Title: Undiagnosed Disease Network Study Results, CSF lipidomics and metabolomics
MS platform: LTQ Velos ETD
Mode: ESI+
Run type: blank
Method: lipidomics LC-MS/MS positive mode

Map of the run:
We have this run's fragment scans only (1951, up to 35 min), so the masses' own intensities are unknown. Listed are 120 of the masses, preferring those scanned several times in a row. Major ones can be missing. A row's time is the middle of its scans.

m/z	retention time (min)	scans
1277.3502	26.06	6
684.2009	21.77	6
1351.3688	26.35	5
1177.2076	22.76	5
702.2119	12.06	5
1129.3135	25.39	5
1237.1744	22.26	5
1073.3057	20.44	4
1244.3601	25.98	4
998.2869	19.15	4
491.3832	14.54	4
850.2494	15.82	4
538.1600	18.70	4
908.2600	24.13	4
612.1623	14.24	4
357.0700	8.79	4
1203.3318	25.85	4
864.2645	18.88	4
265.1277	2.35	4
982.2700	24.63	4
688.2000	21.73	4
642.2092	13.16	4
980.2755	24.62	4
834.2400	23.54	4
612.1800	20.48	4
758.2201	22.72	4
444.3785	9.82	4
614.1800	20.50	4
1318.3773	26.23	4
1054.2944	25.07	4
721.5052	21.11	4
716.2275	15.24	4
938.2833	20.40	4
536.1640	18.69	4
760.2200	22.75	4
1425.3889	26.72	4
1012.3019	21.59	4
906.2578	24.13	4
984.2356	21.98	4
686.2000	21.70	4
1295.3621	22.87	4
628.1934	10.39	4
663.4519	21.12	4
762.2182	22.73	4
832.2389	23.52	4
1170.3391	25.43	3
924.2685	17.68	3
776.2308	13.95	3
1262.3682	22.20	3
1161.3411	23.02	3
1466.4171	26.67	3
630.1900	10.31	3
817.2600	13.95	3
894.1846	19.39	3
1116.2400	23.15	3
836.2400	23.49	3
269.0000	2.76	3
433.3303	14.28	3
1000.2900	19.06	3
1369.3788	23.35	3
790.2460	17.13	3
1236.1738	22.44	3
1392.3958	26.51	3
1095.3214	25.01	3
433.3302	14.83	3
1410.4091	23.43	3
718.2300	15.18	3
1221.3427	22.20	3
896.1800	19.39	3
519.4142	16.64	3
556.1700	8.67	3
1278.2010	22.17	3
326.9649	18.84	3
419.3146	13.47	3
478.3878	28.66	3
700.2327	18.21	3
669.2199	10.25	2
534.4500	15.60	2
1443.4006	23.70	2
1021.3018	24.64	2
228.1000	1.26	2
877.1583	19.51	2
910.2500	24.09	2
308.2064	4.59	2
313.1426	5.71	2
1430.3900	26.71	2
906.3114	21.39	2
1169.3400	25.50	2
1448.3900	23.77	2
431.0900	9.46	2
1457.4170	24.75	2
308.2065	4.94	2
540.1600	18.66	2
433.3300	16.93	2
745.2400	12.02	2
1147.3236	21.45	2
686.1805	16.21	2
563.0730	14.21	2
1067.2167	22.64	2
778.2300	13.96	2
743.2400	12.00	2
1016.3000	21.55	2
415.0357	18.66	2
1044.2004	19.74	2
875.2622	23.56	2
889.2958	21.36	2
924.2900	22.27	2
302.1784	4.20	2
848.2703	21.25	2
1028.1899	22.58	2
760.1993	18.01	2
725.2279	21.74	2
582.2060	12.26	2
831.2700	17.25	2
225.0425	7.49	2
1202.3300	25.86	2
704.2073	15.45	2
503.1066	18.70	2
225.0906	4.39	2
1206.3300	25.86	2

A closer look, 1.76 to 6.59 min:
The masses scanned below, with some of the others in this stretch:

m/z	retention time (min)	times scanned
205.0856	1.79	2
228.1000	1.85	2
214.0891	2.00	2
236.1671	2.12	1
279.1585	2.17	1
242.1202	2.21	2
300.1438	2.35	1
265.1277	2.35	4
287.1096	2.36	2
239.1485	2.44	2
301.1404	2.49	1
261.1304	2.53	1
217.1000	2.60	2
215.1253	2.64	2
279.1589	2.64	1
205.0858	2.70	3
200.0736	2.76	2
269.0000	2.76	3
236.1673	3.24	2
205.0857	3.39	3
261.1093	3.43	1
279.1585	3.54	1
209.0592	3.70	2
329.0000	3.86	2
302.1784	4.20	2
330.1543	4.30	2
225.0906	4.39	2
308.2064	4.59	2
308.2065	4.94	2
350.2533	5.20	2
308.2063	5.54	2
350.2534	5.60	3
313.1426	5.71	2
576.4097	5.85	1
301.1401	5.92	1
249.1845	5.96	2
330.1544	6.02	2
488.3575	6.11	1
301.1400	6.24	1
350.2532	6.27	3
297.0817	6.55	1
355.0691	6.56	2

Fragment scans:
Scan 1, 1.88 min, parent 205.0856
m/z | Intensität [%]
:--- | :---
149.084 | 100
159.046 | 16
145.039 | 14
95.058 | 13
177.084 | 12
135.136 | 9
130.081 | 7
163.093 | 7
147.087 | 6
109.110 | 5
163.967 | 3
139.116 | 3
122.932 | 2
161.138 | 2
Best ion formula, uncertain: C12H13O3+. A better scan would help confirm this. Much of the strong signal is not assigned to this ion.

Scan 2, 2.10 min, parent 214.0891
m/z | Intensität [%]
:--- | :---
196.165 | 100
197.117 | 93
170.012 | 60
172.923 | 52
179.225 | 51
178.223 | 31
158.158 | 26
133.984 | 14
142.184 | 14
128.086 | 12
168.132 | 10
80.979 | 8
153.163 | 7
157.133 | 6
Best ion formula, uncertain: C10H16NO2S+. A better scan would help confirm this. Much of the strong signal is not assigned to this ion.

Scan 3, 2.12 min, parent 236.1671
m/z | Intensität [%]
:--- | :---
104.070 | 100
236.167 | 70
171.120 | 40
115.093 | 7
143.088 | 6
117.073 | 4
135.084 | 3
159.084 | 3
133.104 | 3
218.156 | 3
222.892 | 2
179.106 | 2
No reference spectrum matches. Tentative formulas, best first: C11H26NO2S+, score 0.72. If right, neutral C11H25NO2S, [M+H]+. Under C11H26NO2S+: assigned ions: 171.120 C10H19S+, 143.088 C8H15S+, 117.073 C6H13S+, 104.070 C4H10NO2+.

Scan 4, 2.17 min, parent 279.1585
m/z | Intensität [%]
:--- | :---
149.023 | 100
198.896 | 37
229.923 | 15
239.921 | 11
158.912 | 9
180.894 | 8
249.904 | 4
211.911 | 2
Ion C16H23O4+, likely [M+H]+ of C16H22O4; structure open. A better scan would help confirm this. (p = 0.90).
Ranked candidates for C16H22O4 [M+H]+:
  Dibutyl phthalate, CCCCOC(=O)c1ccccc1C(=O)OCCCC: 0.13
  Diisobutyl phthalate, CC(C)COC(=O)c1ccccc1C(=O)OCC(C)C: 0.09
  Octyl hydrogen phthalate, CCCCCCCCOC(=O)c1ccccc1C(=O)O: 0.08
  not listed: 0.70
Peaks:
  149.023 C8H5O3+

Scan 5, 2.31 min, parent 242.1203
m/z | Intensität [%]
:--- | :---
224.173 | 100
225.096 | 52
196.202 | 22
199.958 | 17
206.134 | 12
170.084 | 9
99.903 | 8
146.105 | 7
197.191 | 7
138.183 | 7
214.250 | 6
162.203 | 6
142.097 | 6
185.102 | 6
Best ion formula, uncertain: C12H20NO2S+. A better scan would help confirm this. Much of the strong signal is not assigned to this ion.

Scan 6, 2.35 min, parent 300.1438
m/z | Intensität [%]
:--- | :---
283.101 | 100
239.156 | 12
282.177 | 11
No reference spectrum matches. Tentative formulas, best first: C18H22NOS+, score 0.17.

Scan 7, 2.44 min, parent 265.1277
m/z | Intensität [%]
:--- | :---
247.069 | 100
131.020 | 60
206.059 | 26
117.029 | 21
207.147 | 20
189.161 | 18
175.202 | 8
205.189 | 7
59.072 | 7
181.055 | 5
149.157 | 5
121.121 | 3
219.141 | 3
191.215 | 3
The ion is C11H21O7+. Another ion of the same compound would help confirm this. Much of the strong signal is not assigned to this ion.

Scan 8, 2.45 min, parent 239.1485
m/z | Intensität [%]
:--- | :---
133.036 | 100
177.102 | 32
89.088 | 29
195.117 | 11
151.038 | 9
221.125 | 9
The ion is C10H23O6+. A better scan would help confirm this. Much of the strong signal is not assigned to this ion.

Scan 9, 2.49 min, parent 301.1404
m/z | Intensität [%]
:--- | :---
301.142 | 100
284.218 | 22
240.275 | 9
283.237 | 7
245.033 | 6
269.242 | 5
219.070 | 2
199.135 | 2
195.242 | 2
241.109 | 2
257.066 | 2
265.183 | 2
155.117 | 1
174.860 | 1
Best ion formula, uncertain: C16H22NaO4+. A better scan would help confirm this.

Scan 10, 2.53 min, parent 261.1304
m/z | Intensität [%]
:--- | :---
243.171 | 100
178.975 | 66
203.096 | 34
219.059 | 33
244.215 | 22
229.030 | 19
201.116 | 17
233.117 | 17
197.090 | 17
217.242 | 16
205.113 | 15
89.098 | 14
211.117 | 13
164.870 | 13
Best ion formula, uncertain: C10H22NaO6+. Another ion of the same compound would help confirm this. Much of the strong signal is not assigned to this ion.

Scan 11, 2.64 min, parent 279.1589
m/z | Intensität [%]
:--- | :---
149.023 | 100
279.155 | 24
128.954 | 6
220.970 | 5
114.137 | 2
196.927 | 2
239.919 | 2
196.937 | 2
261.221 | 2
Ion C16H23O4+, likely [M+H]+ of C16H22O4; structure open. A better scan would help confirm this. (p = 0.75).
Peaks:
  149.023 C8H5O3+

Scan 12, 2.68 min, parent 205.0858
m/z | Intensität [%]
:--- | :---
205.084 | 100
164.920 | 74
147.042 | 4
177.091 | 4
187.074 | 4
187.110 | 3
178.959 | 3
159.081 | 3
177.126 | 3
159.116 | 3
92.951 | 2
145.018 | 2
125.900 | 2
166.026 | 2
The ion is C12H13O3+. A better scan would help confirm this.

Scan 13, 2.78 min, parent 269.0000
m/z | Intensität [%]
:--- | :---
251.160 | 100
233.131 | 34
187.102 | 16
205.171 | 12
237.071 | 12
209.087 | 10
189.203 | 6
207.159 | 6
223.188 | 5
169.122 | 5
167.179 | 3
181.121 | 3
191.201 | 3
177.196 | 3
Likely salt cluster ion: C6H9O6Na4+. A better scan would help confirm this. (p = 0.95)

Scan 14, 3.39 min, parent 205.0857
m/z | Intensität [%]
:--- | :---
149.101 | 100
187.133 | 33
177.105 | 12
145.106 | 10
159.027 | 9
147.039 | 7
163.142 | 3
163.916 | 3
Best ion formula, uncertain: C12H13O3+. A better scan would help confirm this. Much of the strong signal is not assigned to this ion.

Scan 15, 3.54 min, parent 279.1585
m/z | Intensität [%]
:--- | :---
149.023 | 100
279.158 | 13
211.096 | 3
Ion C16H23O4+, likely [M+H]+ of C16H22O4; structure open. (p = 0.91). Likely class: Benzene and substituted derivatives.
Peaks:
  149.023 C8H5O3+
  279.158 C16H23O4+ (precursor)

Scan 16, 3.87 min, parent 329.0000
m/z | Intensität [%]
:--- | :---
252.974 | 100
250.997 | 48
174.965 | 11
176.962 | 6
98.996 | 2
Likely metal adduct ion. (p = 0.55)

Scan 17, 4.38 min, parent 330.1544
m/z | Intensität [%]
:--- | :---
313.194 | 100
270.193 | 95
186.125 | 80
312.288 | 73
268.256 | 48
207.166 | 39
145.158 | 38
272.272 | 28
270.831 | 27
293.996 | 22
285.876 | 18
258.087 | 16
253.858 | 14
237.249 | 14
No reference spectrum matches. No confident formula. Small ions: 145.158 C9H21O+.

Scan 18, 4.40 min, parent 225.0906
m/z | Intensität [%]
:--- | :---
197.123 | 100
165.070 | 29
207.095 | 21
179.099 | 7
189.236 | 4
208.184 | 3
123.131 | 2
The ion is C15H13O2+. A better scan would help confirm this. Much of the strong signal is not assigned to this ion.

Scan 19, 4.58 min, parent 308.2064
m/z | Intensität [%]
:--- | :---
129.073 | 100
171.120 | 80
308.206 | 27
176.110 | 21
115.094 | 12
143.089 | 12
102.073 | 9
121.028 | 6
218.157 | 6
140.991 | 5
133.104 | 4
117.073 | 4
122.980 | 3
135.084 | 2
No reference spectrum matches. Tentative formulas, best first: C18H30NOS+, score 0.12.

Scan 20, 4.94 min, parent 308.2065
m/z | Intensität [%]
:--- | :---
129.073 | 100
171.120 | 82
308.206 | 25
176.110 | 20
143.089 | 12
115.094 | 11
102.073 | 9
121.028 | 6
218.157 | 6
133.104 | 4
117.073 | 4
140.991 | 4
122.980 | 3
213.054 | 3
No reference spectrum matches. Tentative formulas, best first: C18H30NOS+, score 0.12.

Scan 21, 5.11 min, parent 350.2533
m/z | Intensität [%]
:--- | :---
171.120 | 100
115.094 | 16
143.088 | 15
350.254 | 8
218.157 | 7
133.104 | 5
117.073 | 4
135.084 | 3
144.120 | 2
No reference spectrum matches. Tentative formulas, best first: C21H36NOS+, score 0.56. If right, neutral C21H35NOS, [M+H]+. Under C21H36NOS+: fragments: 218.157 C11H24NOS+, 171.120 C10H19S+, 143.088 C8H15S+, 133.104 C7H17S+.

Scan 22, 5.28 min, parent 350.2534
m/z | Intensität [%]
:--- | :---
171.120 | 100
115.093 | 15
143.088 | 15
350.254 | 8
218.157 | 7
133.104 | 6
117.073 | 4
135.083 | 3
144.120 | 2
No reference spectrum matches. Tentative formulas, best first: C21H36NOS+, score 0.14.

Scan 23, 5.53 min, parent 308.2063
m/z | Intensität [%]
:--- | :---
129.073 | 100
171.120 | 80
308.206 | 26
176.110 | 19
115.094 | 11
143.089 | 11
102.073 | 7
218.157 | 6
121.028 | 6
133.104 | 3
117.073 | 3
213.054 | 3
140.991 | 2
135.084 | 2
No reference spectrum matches. Tentative formulas, best first: C18H30NOS+, score 0.15.

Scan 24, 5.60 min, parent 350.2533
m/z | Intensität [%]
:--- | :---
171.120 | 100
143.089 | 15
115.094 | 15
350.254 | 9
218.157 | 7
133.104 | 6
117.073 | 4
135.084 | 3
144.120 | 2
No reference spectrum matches. Tentative formulas, best first: C21H36NOS+, score 0.57. If right, neutral C21H35NOS, [M+H]+. Under C21H36NOS+: assigned product ions: 218.157 C11H24NOS+, 171.120 C10H19S+, 143.089 C8H15S+, 133.104 C7H17S+, 117.073 C6H13S+.

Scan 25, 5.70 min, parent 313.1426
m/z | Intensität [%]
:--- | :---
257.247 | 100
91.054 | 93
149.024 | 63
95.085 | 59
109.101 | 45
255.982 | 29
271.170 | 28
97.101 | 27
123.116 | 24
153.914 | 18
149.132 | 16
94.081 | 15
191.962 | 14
Best ion formula, uncertain: C19H21O4+. (p = 0.76).
Peaks:
  91.054 C7H7+
  95.085 C7H11+
  97.101 C7H13+
  109.101 C8H13+
  123.116 C9H15+
  149.024 C8H5O3+
  149.132 C11H17+

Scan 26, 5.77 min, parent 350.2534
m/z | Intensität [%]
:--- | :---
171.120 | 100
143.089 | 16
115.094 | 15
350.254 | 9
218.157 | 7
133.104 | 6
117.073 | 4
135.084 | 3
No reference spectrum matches. Tentative formulas, best first: C21H36NOS+, score 0.49.

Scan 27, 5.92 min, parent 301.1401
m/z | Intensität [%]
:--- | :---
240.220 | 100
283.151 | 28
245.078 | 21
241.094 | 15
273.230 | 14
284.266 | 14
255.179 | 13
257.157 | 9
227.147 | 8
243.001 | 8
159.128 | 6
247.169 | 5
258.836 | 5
The ion is C16H22NaO4+. Another ion of the same compound would help confirm this.

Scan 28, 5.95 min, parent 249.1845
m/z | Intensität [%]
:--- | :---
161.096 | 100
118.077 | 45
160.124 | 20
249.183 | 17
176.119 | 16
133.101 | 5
Ion C16H25O2+, likely [M+H]+ of C16H24O2; structure open. (p = 0.77).
Peaks:
  133.101 C10H13+
  161.096 C11H13O+ (C5H12O lost)
  249.183 C16H25O2+ (precursor)

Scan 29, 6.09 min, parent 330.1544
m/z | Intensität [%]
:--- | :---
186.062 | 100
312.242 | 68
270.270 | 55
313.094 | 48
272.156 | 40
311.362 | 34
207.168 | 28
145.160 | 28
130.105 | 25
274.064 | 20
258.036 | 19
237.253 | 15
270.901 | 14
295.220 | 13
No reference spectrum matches. No confident formula. Small ions: 145.160 C9H21O+.

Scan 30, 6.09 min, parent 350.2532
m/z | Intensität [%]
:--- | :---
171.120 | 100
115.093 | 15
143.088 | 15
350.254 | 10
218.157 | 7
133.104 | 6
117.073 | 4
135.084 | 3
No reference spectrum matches. Tentative formulas, best first: C21H36NOS+, score 0.14.

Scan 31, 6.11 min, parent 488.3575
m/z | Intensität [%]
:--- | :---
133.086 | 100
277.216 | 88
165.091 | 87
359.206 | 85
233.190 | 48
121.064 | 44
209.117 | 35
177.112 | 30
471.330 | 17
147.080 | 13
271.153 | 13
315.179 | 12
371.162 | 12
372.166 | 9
[M+NH4]+ of C26H46O7, probably CC(C)(C)CC(C)(C)c1ccc(OCCOCCOCCOCCOCCOCCO)cc1. (p = 0.73).
Ranked candidates for C26H46O7 [M+NH4]+:
  CC(C)(C)CC(C)(C)c1ccc(OCCOCCOCCOCCOCCOCCO)cc1: 0.73
  not listed: 0.27
Peaks:
  121.064 C8H9O+
  147.080 C10H11O+
  165.091 C10H13O2+
  209.117 C12H17O3+
  233.190 C16H25O+ (*CCOc1ccc(C(C)(C)CC(C)(C)C)cc1)
  271.153 C14H23O5+
  315.179 C16H27O6+
  359.206 C18H31O7+ (*c1ccc(OCCOCCOCCOCCOCCOCCO)cc1)
  471.330 C26H47O7+ (NH3 lost)

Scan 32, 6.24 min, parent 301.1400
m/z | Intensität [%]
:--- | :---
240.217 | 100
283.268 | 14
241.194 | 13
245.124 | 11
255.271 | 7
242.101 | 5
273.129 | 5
The ion is C16H22NaO4+. Another ion of the same compound would help confirm this.

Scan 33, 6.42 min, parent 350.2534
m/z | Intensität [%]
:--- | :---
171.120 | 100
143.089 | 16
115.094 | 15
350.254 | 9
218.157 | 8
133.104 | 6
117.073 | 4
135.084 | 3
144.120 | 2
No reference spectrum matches. Tentative formulas, best first: C21H36NOS+, score 0.53. If right, neutral C21H35NOS, [M+H]+. Under C21H36NOS+: fragment formulas: 218.157 C11H24NOS+, 171.120 C10H19S+, 143.089 C8H15S+, 133.104 C7H17S+, 117.073 C6H13S+.

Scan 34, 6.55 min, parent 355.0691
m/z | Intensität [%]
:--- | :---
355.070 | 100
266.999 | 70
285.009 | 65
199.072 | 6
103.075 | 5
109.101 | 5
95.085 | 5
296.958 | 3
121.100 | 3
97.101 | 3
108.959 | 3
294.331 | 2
Likely siloxane background ion. (p = 0.95)

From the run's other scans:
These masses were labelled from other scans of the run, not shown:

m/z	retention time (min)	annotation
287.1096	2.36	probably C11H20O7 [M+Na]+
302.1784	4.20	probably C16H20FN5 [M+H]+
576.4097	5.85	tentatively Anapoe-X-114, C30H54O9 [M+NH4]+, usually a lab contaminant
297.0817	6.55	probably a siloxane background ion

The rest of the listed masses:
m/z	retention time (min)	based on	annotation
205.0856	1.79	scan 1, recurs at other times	tentatively C12H13O3+ (the spectrum may be mixed) (perhaps background, or a peak's tail)
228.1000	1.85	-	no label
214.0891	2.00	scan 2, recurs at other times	tentatively C10H16NO2S+ (the spectrum may be mixed) (perhaps background, or a peak's tail)
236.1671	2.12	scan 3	no label
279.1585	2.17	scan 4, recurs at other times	probably C16H22O4 [M+H]+ (perhaps background, or a peak's tail)
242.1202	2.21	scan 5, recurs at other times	tentatively C12H20NO2S+ (the spectrum may be mixed) (perhaps background, or a peak's tail)
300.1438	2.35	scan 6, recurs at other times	no label (perhaps background, or a peak's tail)
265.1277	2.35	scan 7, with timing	probably [M+H]+ of the molecule that gives 287.1096 (C11H20O7)
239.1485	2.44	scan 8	probably C10H23O6+ (the spectrum may be mixed)
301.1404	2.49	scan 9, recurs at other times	tentatively C16H22NaO4+ (perhaps background, or a peak's tail)
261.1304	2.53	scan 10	tentatively C10H22NaO6+ (the spectrum may be mixed)
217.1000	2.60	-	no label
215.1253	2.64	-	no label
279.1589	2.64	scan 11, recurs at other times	probably C16H22O4 [M+H]+ (perhaps background, or a peak's tail)
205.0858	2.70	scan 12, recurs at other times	probably C12H13O3+ (perhaps background, or a peak's tail)
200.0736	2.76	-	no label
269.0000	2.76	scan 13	probably a salt cluster ion
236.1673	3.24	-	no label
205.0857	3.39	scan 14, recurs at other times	tentatively C12H13O3+ (the spectrum may be mixed) (perhaps background, or a peak's tail)
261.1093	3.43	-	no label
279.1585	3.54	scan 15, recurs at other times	probably C16H22O4 [M+H]+ (perhaps background, or a peak's tail)
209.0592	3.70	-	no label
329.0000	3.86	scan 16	probably a metal adduct ion
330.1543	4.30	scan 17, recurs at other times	no label (perhaps background, or a peak's tail)
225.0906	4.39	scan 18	probably C15H13O2+ (the spectrum may be mixed)
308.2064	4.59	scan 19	no label
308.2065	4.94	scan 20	no label
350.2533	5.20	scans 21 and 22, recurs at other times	no label (perhaps background, or a peak's tail)
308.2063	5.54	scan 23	no label
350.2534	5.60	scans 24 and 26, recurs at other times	no label (perhaps background, or a peak's tail)
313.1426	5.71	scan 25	tentatively C19H21O4+
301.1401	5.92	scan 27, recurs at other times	probably C16H22NaO4+ (perhaps background, or a peak's tail)
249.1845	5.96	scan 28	probably C16H24O2 [M+H]+
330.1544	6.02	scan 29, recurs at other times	no label (perhaps background, or a peak's tail)
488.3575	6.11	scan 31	likely CC(C)(C)CC(C)(C)c1ccc(OCCOCCOCCOCCOCCOCCO)cc1, C26H46O7 [M+NH4]+, usually a lab contaminant
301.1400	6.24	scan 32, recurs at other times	probably C16H22NaO4+ (perhaps background, or a peak's tail)
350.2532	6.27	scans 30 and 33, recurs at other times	no label (perhaps background, or a peak's tail)
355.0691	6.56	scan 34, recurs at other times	probably a siloxane background ion (perhaps background, or a peak's tail)

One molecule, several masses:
- At 2.36 min, 2 masses probably come from one molecule, C11H20O7: 287.1096 [M+Na]+ and 265.1277 [M+H]+.